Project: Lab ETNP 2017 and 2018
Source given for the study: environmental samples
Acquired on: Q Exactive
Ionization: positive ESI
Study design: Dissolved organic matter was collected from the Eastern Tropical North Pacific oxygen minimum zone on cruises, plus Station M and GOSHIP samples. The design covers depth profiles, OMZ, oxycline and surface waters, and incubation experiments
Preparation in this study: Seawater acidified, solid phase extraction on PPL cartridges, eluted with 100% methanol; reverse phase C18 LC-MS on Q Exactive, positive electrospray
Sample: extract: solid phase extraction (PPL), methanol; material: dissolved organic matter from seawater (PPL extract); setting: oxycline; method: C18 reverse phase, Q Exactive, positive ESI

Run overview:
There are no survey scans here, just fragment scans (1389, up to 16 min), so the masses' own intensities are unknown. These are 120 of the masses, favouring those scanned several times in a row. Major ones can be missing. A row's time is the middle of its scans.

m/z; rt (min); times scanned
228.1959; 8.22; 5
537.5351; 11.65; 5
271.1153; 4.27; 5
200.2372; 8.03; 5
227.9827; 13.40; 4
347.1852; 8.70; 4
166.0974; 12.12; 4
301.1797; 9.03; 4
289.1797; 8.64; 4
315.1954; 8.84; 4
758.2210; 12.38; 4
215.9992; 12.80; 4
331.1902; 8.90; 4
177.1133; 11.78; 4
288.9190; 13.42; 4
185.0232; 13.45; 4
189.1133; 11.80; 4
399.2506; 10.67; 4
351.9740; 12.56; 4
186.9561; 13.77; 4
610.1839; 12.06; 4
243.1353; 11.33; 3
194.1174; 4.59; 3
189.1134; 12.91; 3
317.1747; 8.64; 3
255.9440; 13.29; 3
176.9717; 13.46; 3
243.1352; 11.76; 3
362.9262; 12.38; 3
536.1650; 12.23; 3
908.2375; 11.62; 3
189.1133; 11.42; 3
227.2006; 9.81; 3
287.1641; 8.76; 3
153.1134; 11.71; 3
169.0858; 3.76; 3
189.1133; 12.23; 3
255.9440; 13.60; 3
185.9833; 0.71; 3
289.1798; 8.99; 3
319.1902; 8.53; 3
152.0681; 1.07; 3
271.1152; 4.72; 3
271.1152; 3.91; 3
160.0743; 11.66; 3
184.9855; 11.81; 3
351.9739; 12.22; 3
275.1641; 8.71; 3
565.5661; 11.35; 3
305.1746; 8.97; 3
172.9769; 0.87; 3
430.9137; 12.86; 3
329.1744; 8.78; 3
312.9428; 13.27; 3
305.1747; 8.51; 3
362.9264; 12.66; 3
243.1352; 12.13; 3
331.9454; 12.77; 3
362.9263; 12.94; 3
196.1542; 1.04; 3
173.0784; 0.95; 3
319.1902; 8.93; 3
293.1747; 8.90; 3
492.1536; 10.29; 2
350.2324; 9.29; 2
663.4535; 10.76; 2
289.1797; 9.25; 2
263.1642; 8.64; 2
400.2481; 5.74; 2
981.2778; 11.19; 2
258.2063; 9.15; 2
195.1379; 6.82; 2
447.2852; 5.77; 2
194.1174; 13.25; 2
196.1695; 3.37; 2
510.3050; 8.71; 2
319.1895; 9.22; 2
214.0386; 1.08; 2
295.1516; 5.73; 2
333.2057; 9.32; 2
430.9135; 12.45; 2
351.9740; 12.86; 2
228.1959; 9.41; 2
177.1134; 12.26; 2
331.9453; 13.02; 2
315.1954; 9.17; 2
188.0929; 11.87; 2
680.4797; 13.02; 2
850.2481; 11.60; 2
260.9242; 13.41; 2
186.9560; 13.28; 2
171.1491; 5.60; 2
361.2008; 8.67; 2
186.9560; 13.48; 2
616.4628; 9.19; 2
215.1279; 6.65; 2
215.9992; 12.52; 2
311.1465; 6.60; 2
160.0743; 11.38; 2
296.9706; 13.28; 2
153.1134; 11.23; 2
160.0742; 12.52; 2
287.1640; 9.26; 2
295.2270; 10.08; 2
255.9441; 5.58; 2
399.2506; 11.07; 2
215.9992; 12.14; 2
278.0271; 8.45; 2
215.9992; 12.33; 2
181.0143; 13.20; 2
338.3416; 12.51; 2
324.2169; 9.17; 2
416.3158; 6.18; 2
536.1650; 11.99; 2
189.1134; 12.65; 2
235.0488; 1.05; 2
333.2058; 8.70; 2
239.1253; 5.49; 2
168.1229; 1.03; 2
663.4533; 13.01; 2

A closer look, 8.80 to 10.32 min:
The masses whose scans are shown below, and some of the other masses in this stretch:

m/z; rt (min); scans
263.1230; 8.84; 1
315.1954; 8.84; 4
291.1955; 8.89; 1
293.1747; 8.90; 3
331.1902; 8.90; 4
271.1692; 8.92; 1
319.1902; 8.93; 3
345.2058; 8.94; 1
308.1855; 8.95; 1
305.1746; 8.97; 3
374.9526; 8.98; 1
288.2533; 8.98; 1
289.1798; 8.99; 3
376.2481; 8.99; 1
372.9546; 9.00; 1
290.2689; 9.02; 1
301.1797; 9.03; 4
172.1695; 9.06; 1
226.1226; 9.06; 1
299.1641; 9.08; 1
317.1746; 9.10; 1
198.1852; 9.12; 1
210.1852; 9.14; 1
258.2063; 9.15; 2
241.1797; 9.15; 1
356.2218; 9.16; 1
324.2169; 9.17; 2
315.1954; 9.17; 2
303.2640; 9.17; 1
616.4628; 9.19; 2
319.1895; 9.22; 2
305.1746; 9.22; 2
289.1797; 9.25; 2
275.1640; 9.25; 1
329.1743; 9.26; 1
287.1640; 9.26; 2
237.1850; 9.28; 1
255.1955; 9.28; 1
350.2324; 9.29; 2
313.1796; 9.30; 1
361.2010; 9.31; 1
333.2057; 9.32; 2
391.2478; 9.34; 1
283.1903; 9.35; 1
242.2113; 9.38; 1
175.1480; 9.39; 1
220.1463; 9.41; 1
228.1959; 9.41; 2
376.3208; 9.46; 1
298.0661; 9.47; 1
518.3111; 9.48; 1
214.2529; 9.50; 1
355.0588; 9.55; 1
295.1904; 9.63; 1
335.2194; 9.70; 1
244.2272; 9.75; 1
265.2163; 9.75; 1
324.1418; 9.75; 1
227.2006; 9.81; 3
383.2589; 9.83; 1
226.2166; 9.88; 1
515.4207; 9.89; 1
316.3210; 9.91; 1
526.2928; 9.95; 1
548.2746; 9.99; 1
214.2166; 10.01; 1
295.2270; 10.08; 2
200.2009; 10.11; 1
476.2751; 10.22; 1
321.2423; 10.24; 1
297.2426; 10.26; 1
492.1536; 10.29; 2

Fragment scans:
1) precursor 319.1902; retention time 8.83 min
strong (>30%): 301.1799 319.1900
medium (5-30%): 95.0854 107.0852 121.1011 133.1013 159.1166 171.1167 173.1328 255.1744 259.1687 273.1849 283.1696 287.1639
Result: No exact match. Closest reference: 3,8,12,16-tetramethyl-7,18-dioxatricyclo[13.3.0.06,8]octadeca-2,11,15-trien-17-one, CC1=CCCC2(C)OC2CCC(C)=CC2OC(=O)C(C)=C2CC1 ([M+H]+ 317.2111), shifted by +1.9793 (+O -CH2). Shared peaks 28, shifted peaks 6. Likely C19H26O4, observed as [M+H]+. Treat the relationship as a lead only.
Peak assignments: 95.0854 C7H11+; 107.0852 C8H11+; 121.1011 C9H13+; 133.1013 C10H13+; 159.1166 C12H15+; 171.1167 C13H15+; 173.1328 C13H17+; 255.1744 C18H23O+ loss of CH2O2 + H2O; 259.1687 C17H23O2+ loss of C2H4O2; 273.1849 C18H25O2+ loss of CH2O2; 283.1696 C19H23O2+ loss of 2 H2O; 301.1799 C19H25O3+ loss of H2O; 319.1900 C19H27O4+ precursor

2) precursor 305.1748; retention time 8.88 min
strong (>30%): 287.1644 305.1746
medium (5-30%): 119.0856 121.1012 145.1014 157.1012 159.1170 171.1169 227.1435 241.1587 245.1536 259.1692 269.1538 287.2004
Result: Composition C18H25O4+; not identified further.
Peak assignments: 119.0856 C9H11+; 121.1012 C9H13+; 145.1014 C11H13+; 157.1012 C12H13+; 159.1170 C12H15+; 171.1169 C13H15+; 227.1435 C16H19O+ loss of C2H6O3; 241.1587 C17H21O+ loss of CH2O2 + H2O; 245.1536 C16H21O2+ loss of C2H4O2; 259.1692 C17H23O2+ loss of CH2O2; 269.1538 C18H21O2+ loss of 2 H2O; 287.1644 C18H23O3+ loss of H2O; 305.1746 C18H25O4+ precursor

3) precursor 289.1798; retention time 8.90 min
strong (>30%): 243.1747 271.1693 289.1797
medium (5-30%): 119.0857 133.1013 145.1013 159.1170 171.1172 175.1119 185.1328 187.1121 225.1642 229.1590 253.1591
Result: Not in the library, but it fragments like 3,8,12,16-tetramethyl-7,18-dioxatricyclo[13.3.0.06,8]octadeca-2,11,15-trien-17-one (CC1=CCCC2(C)OC2CCC(C)=CC2OC(=O)C(C)=C2CC1) offset by -28.0313 = -C2H4. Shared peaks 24, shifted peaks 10. That gives C18H24O3 ([M+H]+). The formula is firmer than the structure.
Peak assignments: 119.0857 C9H11+; 133.1013 C10H13+; 145.1013 C11H13+; 159.1170 C12H15+; 171.1172 C13H15+; 175.1119 C12H15O+; 185.1328 C14H17+; 225.1642 C17H21+ loss of CH2O2 + H2O; 229.1590 C16H21O+ loss of C2H4O2; 243.1747 C17H23O+ loss of CH2O2; 253.1591 C18H21O+ loss of 2 H2O; 271.1693 C18H23O2+ loss of H2O; 289.1797 C18H25O3+ precursor

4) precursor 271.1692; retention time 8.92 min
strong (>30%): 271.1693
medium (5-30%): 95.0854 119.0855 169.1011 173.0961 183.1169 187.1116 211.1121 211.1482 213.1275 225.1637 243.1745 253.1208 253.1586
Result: Comes out with scan 3, and together they fit one molecule, C18H24O3, as [M+H]+ there and [M+H-H2O]+ here. That would make the ion C18H23O2+.
Peak assignments: 95.0854 C7H11+; 119.0855 C9H11+; 169.1011 C13H13+; 173.0961 C12H13O+ loss of C6H10O; 183.1169 C14H15+ loss of C4H8O2; 187.1116 C13H15O+ loss of C5H8O; 211.1121 C15H15O+ loss of C3H8O; 211.1482 C16H19+ loss of C2H4O2; 213.1275 C15H17O+ loss of C3H6O; 225.1637 C17H21+ loss of CH2O2; 243.1745 C17H23O+ loss of CO; 253.1586 C18H21O+ loss of H2O; 271.1693 C18H23O2+ precursor

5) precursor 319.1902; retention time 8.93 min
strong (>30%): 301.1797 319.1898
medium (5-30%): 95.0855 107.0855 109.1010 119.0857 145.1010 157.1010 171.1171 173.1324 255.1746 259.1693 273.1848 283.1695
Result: Composition C19H27O4+; not identified further.
Peak assignments: 95.0855 C7H11+; 107.0855 C8H11+; 109.1010 C8H13+; 119.0857 C9H11+; 145.1010 C11H13+; 157.1010 C12H13+; 171.1171 C13H15+; 173.1324 C13H17+; 255.1746 C18H23O+ loss of CH2O2 + H2O; 259.1693 C17H23O2+ loss of C2H4O2; 273.1848 C18H25O2+ loss of CH2O2; 283.1695 C19H23O2+ loss of 2 H2O; 301.1797 C19H25O3+ loss of H2O; 319.1898 C19H27O4+ precursor

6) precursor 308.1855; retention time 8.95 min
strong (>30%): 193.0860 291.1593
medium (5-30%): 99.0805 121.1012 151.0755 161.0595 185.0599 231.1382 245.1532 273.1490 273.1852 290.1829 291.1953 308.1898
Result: Likely formula C17H22O4 ([M+NH4]+, ion C17H26NO4+).
Peak assignments: 99.0805 C6H11O+; 121.1012 C9H13+; 151.0755 C9H11O2+; 161.0595 C10H9O2+; 193.0860 C11H13O3+; 231.1382 C15H19O2+ loss of C2H7NO2; 245.1532 C16H21O2+ loss of CH5NO2; 273.1490 C17H21O3+ loss of H2O + NH3; 291.1593 C17H23O4+ loss of NH3

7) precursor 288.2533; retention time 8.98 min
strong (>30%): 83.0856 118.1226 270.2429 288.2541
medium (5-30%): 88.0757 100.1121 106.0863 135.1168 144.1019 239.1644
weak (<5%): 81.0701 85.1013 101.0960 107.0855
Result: Likely formula C16H33NO3 ([M+H]+, ion C16H34NO3+). Class: Fatty Acyls.
Peak assignments: 83.0856 C6H11+; 88.0757 C4H10NO+; 100.1121 C6H14N+; 106.0863 C4H12NO2+; 118.1226 C6H16NO+; 135.1168 C10H15+; 144.1019 C7H14NO2+; 270.2429 C16H32NO2+ loss of H2O; 288.2541 C16H34NO3+ precursor

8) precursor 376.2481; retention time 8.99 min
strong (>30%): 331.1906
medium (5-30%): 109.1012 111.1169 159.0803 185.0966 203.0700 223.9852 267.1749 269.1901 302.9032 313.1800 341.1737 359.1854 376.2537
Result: Composition C22H34NO4+; not identified further.
Peak assignments: 109.1012 C8H13+; 111.1169 C8H15+; 159.0803 C11H11O+; 185.0966 C13H13O+; 203.0700 C12H11O3+; 267.1749 C19H23O+; 269.1901 C19H25O+; 313.1800 C20H25O3+; 331.1906 C20H27O4+ loss of C2H7N

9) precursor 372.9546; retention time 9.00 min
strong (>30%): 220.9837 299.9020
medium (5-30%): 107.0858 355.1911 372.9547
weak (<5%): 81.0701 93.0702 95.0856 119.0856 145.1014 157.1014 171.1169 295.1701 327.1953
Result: Likely formula C13H14Br2N2O ([M+H]+, ion C13H15Br2N2O+). Class: Indoles and derivatives.
Peak assignments: 95.0856 C7H11+; 107.0858 C8H11+; 119.0856 C9H11+; 145.1014 C11H13+; 157.1014 C12H13+; 220.9837 C10H8BrN+•; 299.9020 C10H8Br2N+ loss of C3H7NO; 372.9547 C13H15Br2N2O+ precursor

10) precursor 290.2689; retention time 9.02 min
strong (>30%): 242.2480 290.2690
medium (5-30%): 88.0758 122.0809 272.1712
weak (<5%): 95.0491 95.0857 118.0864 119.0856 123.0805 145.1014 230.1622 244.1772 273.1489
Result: Likely formula C16H35NO3 ([M+H]+, ion C16H36NO3+).
Chance of each structure: 16-hydroxypalmitic acid, O=C(O)CCCCCCCCCCCCCCCO as [M+NH4]+ (0.11); N,N-bis(2-hydroxyethyl)dodecan-1-amine oxide, CCCCCCCCCCCC[N+]([O-])(CCO)CCO as [M+H]+ (0.09); none of these (0.80)
Peak assignments: 88.0758 C4H10NO+; 95.0491 C6H7O+; 95.0857 C7H11+; 118.0864 C5H12NO2+; 119.0856 C9H11+; 122.0809 C4H12NO3+; 123.0805 C8H11O+; 242.2480 C15H32NO+ loss of CH4O2; 290.2690 C16H36NO3+ precursor

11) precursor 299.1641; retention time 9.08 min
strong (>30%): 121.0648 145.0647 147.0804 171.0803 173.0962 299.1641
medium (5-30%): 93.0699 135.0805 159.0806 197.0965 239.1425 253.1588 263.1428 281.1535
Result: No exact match. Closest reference: Corticosterone, CC12CCC(=O)C=C1CCC1C2C(O)CC2(C)C(C(=O)CO)CCC12 ([M+H-H2O]+ 329.2111), shifted by -30.0470 (-C2H6). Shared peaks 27, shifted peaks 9. Ion formula C19H23O3+. The formula is firmer than the structure.
Peak assignments: 93.0699 C7H9+; 121.0648 C8H9O+; 135.0805 C9H11O+; 145.0647 C10H9O+; 147.0804 C10H11O+; 159.0806 C11H11O+; 173.0962 C12H13O+; 197.0965 C14H13O+; 239.1425 C17H19O+ loss of C2H4O2; 253.1588 C18H21O+ loss of CH2O2; 263.1428 C19H19O+ loss of 2 H2O; 281.1535 C19H21O2+ loss of H2O; 299.1641 C19H23O3+ precursor

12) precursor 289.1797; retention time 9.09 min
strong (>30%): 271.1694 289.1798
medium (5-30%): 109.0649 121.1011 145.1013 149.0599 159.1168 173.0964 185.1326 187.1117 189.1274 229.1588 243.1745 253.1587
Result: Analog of 3,8,12,16-tetramethyl-7,18-dioxatricyclo[13.3.0.06,8]octadeca-2,11,15-trien-17-one (CC1=CCCC2(C)OC2CCC(C)=CC2OC(=O)C(C)=C2CC1); mass difference -28.0313, -C2H4. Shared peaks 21, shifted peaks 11. Formula C18H24O3, [M+H]+. The scaffold is a hypothesis.
Peak assignments: 121.1011 C9H13+; 145.1013 C11H13+; 149.0599 C9H9O2+; 159.1168 C12H15+; 173.0964 C12H13O+; 185.1326 C14H17+; 189.1274 C13H17O+; 229.1588 C16H21O+ loss of C2H4O2; 243.1745 C17H23O+ loss of CH2O2; 253.1587 C18H21O+ loss of 2 H2O; 271.1694 C18H23O2+ loss of H2O; 289.1798 C18H25O3+ precursor

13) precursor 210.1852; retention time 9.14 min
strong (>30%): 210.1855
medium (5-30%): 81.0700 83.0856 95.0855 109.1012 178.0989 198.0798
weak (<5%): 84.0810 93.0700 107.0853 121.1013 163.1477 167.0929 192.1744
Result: Composition C13H24NO+; not identified further.
Peak assignments: 81.0700 C6H9+; 83.0856 C6H11+; 84.0810 C5H10N+; 93.0700 C7H9+; 95.0855 C7H11+; 107.0853 C8H11+; 109.1012 C8H13+; 121.1013 C9H13+ loss of C4H11NO; 163.1477 C12H19+ loss of CH5NO; 192.1744 C13H22N+ loss of H2O; 210.1855 C13H24NO+ precursor

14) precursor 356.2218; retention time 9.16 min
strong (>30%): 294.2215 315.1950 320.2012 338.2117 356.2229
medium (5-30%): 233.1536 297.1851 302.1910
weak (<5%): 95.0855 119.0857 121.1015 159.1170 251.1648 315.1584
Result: Composition C22H30NO3+; not identified further.
Peak assignments: 95.0855 C7H11+; 119.0857 C9H11+; 121.1015 C9H13+; 159.1170 C12H15+; 233.1536 C15H21O2+; 251.1648 C15H23O3+; 294.2215 C21H28N+ loss of CH2O3; 297.1851 C20H25O2+ loss of C2H5NO; 302.1910 C22H24N+ loss of 3 H2O; 315.1950 C20H27O3+ loss of C2H3N; 320.2012 C22H26NO+ loss of 2 H2O; 338.2117 C22H28NO2+ loss of H2O; 356.2229 C22H30NO3+ precursor

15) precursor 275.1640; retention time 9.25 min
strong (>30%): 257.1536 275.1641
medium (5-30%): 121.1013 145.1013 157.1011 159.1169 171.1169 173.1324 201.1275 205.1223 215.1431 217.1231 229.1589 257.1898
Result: Composition C17H23O3+; not identified further.
Peak assignments: 121.1013 C9H13+; 145.1013 C11H13+; 157.1011 C12H13+; 159.1169 C12H15+; 171.1169 C13H15+; 173.1324 C13H17+; 201.1275 C14H17O+ loss of C3H6O2; 205.1223 C13H17O2+ loss of C4H6O; 215.1431 C15H19O+ loss of C2H4O2; 217.1231 C14H17O2+ loss of C3H6O; 229.1589 C16H21O+ loss of CH2O2; 257.1536 C17H21O2+ loss of H2O; 275.1641 C17H23O3+ precursor

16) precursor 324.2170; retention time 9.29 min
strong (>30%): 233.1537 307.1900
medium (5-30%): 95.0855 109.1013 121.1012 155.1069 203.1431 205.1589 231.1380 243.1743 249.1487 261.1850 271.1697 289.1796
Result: Likely formula C18H26O4 ([M+NH4]+, ion C18H30NO4+).
Peak assignments: 95.0855 C7H11+; 109.1013 C8H13+; 121.1012 C9H13+; 155.1069 C9H15O2+; 203.1431 C14H19O+; 205.1589 C14H21O+; 231.1380 C15H19O2+; 233.1537 C15H21O2+ loss of C3H9NO2; 243.1743 C17H23O+; 249.1487 C15H21O3+ loss of C3H9NO; 261.1850 C17H25O2+ loss of CH5NO2; 271.1697 C18H23O2+ loss of 2 H2O + NH3; 289.1796 C18H25O3+ loss of H2O + NH3; 307.1900 C18H27O4+ loss of NH3

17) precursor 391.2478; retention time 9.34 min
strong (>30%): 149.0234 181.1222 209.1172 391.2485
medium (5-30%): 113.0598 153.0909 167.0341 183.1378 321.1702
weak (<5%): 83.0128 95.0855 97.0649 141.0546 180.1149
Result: Likely formula C23H34O5 ([M+H]+, ion C23H35O5+).
Peak assignments: 83.0128 C4H3O2+; 113.0598 C6H9O2+; 149.0234 C8H5O3+; 153.0909 C9H13O2+; 167.0341 C8H7O4+; 181.1222 C11H17O2+; 183.1378 C11H19O2+; 209.1172 C12H17O3+; 321.1702 C18H25O5+ loss of C5H10; 391.2485 C23H35O5+ precursor

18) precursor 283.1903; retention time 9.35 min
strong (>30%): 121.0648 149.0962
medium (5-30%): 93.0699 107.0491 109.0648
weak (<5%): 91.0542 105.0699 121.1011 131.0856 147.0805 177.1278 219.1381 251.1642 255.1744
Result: Likely formula C16H26O4 ([M+H]+, ion C16H27O4+).
Peak assignments: 91.0542 C7H7+; 93.0699 C7H9+; 107.0491 C7H7O+; 109.0648 C7H9O+; 121.0648 C8H9O+; 149.0962 C10H13O+

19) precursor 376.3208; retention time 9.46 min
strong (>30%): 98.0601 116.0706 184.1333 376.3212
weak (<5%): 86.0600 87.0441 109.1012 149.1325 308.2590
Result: Likely formula C24H41NO2 ([M+H]+, ion C24H42NO2+).
Peak assignments: 98.0601 C5H8NO+; 116.0706 C5H10NO2+; 184.1333 C10H18NO2+; 308.2590 C19H34NO2+ loss of C5H8; 376.3212 C24H42NO2+ precursor

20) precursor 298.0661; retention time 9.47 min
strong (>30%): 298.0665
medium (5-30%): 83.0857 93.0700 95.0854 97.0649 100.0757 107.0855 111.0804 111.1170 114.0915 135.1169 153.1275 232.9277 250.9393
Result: Fragments with one fitting formula: 100.0757 C5H10NO+, 97.0649 C6H9O+, 95.0854 C7H11+, 93.0700 C7H9+, 83.0857 C6H11+. No confident formula. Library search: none.

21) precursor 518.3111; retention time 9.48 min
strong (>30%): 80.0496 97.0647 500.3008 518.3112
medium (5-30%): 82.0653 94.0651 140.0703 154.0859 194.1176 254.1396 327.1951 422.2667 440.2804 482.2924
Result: Composition C29H44NO7+; not identified further.
Peak assignments: 80.0496 C5H6N+; 82.0653 C5H8N+; 94.0651 C6H8N+; 97.0647 C6H9O+; 140.0703 C7H10NO2+; 154.0859 C8H12NO2+; 194.1176 C11H16NO2+; 254.1396 C13H20NO4+; 327.1951 C21H27O3+; 422.2667 C24H38O6+•; 440.2804 C27H38NO4+ loss of C2H6O3; 500.3008 C29H42NO6+ loss of H2O; 518.3112 C29H44NO7+ precursor

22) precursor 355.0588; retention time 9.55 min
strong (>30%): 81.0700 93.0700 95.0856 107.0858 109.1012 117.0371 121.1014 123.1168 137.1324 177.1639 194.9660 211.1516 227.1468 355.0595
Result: Fragments with one fitting formula: 137.1324 C10H17+, 123.1168 C9H15+, 121.1014 C9H13+, 109.1012 C8H13+, 107.0858 C8H11+, 95.0856 C7H11+, 93.0700 C7H9+, 81.0700 C6H9+. No confident formula. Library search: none.

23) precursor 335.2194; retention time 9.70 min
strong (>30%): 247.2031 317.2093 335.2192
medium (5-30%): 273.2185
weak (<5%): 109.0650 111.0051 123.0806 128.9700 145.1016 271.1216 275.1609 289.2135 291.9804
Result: Likely formula C18H32O4 ([M+Na]+, ion C18H32NaO4+).
Peak assignments: 109.0650 C7H9O+; 111.0051 C3H4NaO3+; 123.0806 C8H11O+; 145.1016 C11H13+; 247.2031 C15H28NaO+ loss of C3H4O3; 273.2185 C17H30NaO+ loss of CH2O3; 275.1609 C15H24NaO3+ loss of C3H8O; 289.2135 C17H30NaO2+ loss of CH2O2; 317.2093 C18H30NaO3+ loss of H2O; 335.2192 C18H32NaO4+ precursor

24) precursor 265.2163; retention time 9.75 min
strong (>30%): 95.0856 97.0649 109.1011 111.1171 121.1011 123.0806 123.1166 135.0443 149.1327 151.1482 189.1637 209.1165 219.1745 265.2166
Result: Composition C17H29O2+; not identified further.
Peak assignments: 95.0856 C7H11+; 97.0649 C6H9O+; 109.1011 C8H13+; 111.1171 C8H15+; 121.1011 C9H13+; 123.0806 C8H11O+; 123.1166 C9H15+; 149.1327 C11H17+; 151.1482 C11H19+; 189.1637 C14H21+ loss of C3H8O2; 219.1745 C15H23O+ loss of C2H6O; 265.2166 C17H29O2+ precursor

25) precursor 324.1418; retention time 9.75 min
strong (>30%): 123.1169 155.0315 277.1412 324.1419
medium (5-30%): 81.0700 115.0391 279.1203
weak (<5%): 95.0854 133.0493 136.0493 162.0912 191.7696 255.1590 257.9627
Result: Likely formula C14H23NO6 ([M+Na]+, ion C14H23NNaO6+). Class: Fatty Acyls.
Peak assignments: 81.0700 C6H9+; 115.0391 C5H7O3+; 123.1169 C9H15+; 155.0315 C5H8NaO4+; 279.1203 C13H20NaO5+ loss of CH3NO; 324.1419 C14H23NNaO6+ precursor

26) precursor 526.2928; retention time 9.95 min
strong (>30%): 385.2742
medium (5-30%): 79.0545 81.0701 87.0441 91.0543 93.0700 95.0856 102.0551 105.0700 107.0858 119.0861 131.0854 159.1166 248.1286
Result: LPE 22:6, C27H44NO7P, [M+H]+; lysophosphatidylethanolamine by its class-specific fragments.
Peak assignments: 79.0545 C6H7+; 81.0701 C6H9+; 87.0441 C4H7O2+; 91.0543 C7H7+; 93.0700 C7H9+; 95.0856 C7H11+; 102.0551 C4H8NO2+; 105.0700 C8H9+; 107.0858 C8H11+; 119.0861 C9H11+; 131.0854 C10H11+; 159.1166 C12H15+; 248.1286 C14H18NO3+; 385.2742 C25H37O3+

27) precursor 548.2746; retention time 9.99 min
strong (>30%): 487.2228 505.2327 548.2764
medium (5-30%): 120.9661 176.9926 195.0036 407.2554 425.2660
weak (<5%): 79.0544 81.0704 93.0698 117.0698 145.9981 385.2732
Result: Appears at about the same time as scan 26, and together they fit one molecule, C27H44NO7P, as [M+H]+ there and [M+Na]+ here. Probably LPE 22:6, C27H44NO7P, as [M+Na]+.
Peak assignments: 145.9981 C2H6NNaO3P+; 176.9926 C3H7NaO5P+; 195.0036 C3H9NaO6P+; 385.2732 C25H37O3+; 407.2554 C25H36NaO3+; 487.2228 C25H37NaO6P+ loss of C2H7NO; 505.2327 C25H39NaO7P+ loss of C2H5N; 548.2764 C27H44NNaO7P+ precursor

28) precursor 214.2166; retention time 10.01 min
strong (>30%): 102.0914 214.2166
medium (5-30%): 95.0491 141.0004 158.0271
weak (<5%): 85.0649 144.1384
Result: Likely formula C13H27NO ([M+H]+, ion C13H28NO+). Class: Fatty Acyls.
Chance of each structure for C13H27NO [M+H]+: N-octylpentanamide, CCCCCCCCNC(=O)CCCC (0.06); 3-methyl-N-octylbutanamide, CCCCCCCCNC(=O)CC(C)C (0.05); none of these (0.89)
Peak assignments: 102.0914 C5H12NO+; 214.2166 C13H28NO+ precursor

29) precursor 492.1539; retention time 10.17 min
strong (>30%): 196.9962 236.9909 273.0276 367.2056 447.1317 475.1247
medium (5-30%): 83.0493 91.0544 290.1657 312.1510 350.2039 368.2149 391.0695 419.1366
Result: Neutral losses: CH3NO to 447.1317. Fragments with one fitting formula: 91.0544 C7H7+, 83.0493 C5H7O+. No confident formula. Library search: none.

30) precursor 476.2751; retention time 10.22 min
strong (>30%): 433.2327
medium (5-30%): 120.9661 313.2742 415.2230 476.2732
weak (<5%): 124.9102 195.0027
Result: C21H44NO7P, seen as [M+Na]+: LPE 16:0. (lysophosphatidylethanolamine).
Peak assignments: 195.0027 C3H9NaO6P+; 313.2742 C19H37O3+; 415.2230 C19H37NaO6P+ loss of C2H7NO; 433.2327 C19H39NaO7P+ loss of C2H5N; 476.2732 C21H44NNaO7P+ precursor

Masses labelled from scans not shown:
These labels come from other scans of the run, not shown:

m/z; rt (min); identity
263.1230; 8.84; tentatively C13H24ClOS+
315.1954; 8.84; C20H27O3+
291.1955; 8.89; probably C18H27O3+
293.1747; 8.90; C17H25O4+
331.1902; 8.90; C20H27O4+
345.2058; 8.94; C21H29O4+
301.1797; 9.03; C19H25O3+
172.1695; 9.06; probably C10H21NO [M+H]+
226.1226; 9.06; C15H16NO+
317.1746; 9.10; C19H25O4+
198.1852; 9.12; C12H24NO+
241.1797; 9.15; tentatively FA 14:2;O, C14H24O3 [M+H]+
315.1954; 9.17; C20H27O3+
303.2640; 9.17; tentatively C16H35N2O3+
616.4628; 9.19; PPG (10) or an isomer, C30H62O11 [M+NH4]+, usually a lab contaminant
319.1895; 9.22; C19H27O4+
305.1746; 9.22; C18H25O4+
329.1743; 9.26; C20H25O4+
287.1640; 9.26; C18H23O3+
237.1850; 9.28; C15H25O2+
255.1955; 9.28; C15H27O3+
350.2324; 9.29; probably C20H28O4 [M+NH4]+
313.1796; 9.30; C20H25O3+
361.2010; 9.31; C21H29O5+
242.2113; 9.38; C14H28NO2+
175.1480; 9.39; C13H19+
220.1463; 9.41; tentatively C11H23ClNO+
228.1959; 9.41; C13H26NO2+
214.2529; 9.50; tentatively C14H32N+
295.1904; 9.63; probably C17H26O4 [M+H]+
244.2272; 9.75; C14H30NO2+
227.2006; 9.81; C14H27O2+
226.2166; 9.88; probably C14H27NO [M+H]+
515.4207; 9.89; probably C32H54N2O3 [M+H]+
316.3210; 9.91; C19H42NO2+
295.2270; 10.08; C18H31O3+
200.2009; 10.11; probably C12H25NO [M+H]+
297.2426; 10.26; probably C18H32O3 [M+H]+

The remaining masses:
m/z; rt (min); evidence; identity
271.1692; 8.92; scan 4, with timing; probably [M+H-H2O]+ of the molecule that gives 289.1798 (C18H24O3)
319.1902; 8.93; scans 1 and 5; probably C19H26O4 [M+H]+
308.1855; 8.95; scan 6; probably C17H22O4 [M+NH4]+
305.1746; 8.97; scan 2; C18H25O4+
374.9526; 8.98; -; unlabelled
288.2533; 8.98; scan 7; probably C16H33NO3 [M+H]+
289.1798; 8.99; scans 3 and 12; probably C18H24O3 [M+H]+
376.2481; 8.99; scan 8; C22H34NO4+
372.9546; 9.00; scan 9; probably C13H14Br2N2O [M+H]+
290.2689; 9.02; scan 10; probably C16H35NO3 [M+H]+
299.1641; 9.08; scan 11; C19H23O3+
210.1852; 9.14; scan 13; C13H24NO+
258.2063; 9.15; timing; probably [M+NH4]+ of the molecule that gives 241.1797 (tentatively FA 14:2;O)
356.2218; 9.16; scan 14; C22H30NO3+
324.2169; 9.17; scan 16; probably C18H26O4 [M+NH4]+
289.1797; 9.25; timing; probably [M+H-H2O]+ of the molecule that gives 324.2169 (C18H26O4)
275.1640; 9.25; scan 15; C17H23O3+
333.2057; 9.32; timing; probably [M+H]+ of the molecule that gives 350.2324 (C20H28O4)
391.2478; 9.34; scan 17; probably C23H34O5 [M+H]+
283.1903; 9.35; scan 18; probably C16H26O4 [M+H]+
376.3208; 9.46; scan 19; probably C24H41NO2 [M+H]+
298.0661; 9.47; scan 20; unlabelled
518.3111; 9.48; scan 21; C29H44NO7+
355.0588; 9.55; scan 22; unlabelled
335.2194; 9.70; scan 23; probably C18H32O4 [M+Na]+
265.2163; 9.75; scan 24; C17H29O2+
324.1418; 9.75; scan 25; probably C14H23NO6 [M+Na]+
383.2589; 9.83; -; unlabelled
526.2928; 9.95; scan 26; LPE 22:6, C27H44NO7P [M+H]+
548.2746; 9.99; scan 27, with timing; probably [M+Na]+ of the molecule that gives 526.2928 (LPE 22:6)
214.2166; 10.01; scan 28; probably C13H27NO [M+H]+
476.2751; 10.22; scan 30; putatively LPE 16:0, C21H44NO7P [M+Na]+
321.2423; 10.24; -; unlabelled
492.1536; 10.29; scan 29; unlabelled

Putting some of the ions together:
- At 8.99 min, 2 masses probably come from one molecule, C18H24O3: 289.1798 [M+H]+ and 271.1692 [M+H-H2O]+.
- At 9.15 min, 2 masses probably come from one molecule, tentatively FA 14:2;O (C14H24O3): 241.1797 [M+H]+ and 258.2063 [M+NH4]+.
- At 9.17 min, 2 masses probably come from one molecule, C18H26O4: 324.2169 [M+NH4]+ and 289.1797 [M+H-H2O]+.
- At 9.29 min, 2 masses probably come from one molecule, C20H28O4: 350.2324 [M+NH4]+ and 333.2057 [M+H]+.
- At 9.95 min, 2 masses probably come from one molecule, LPE 22:6 (C27H44NO7P): 526.2928 [M+H]+ and 548.2746 [M+Na]+.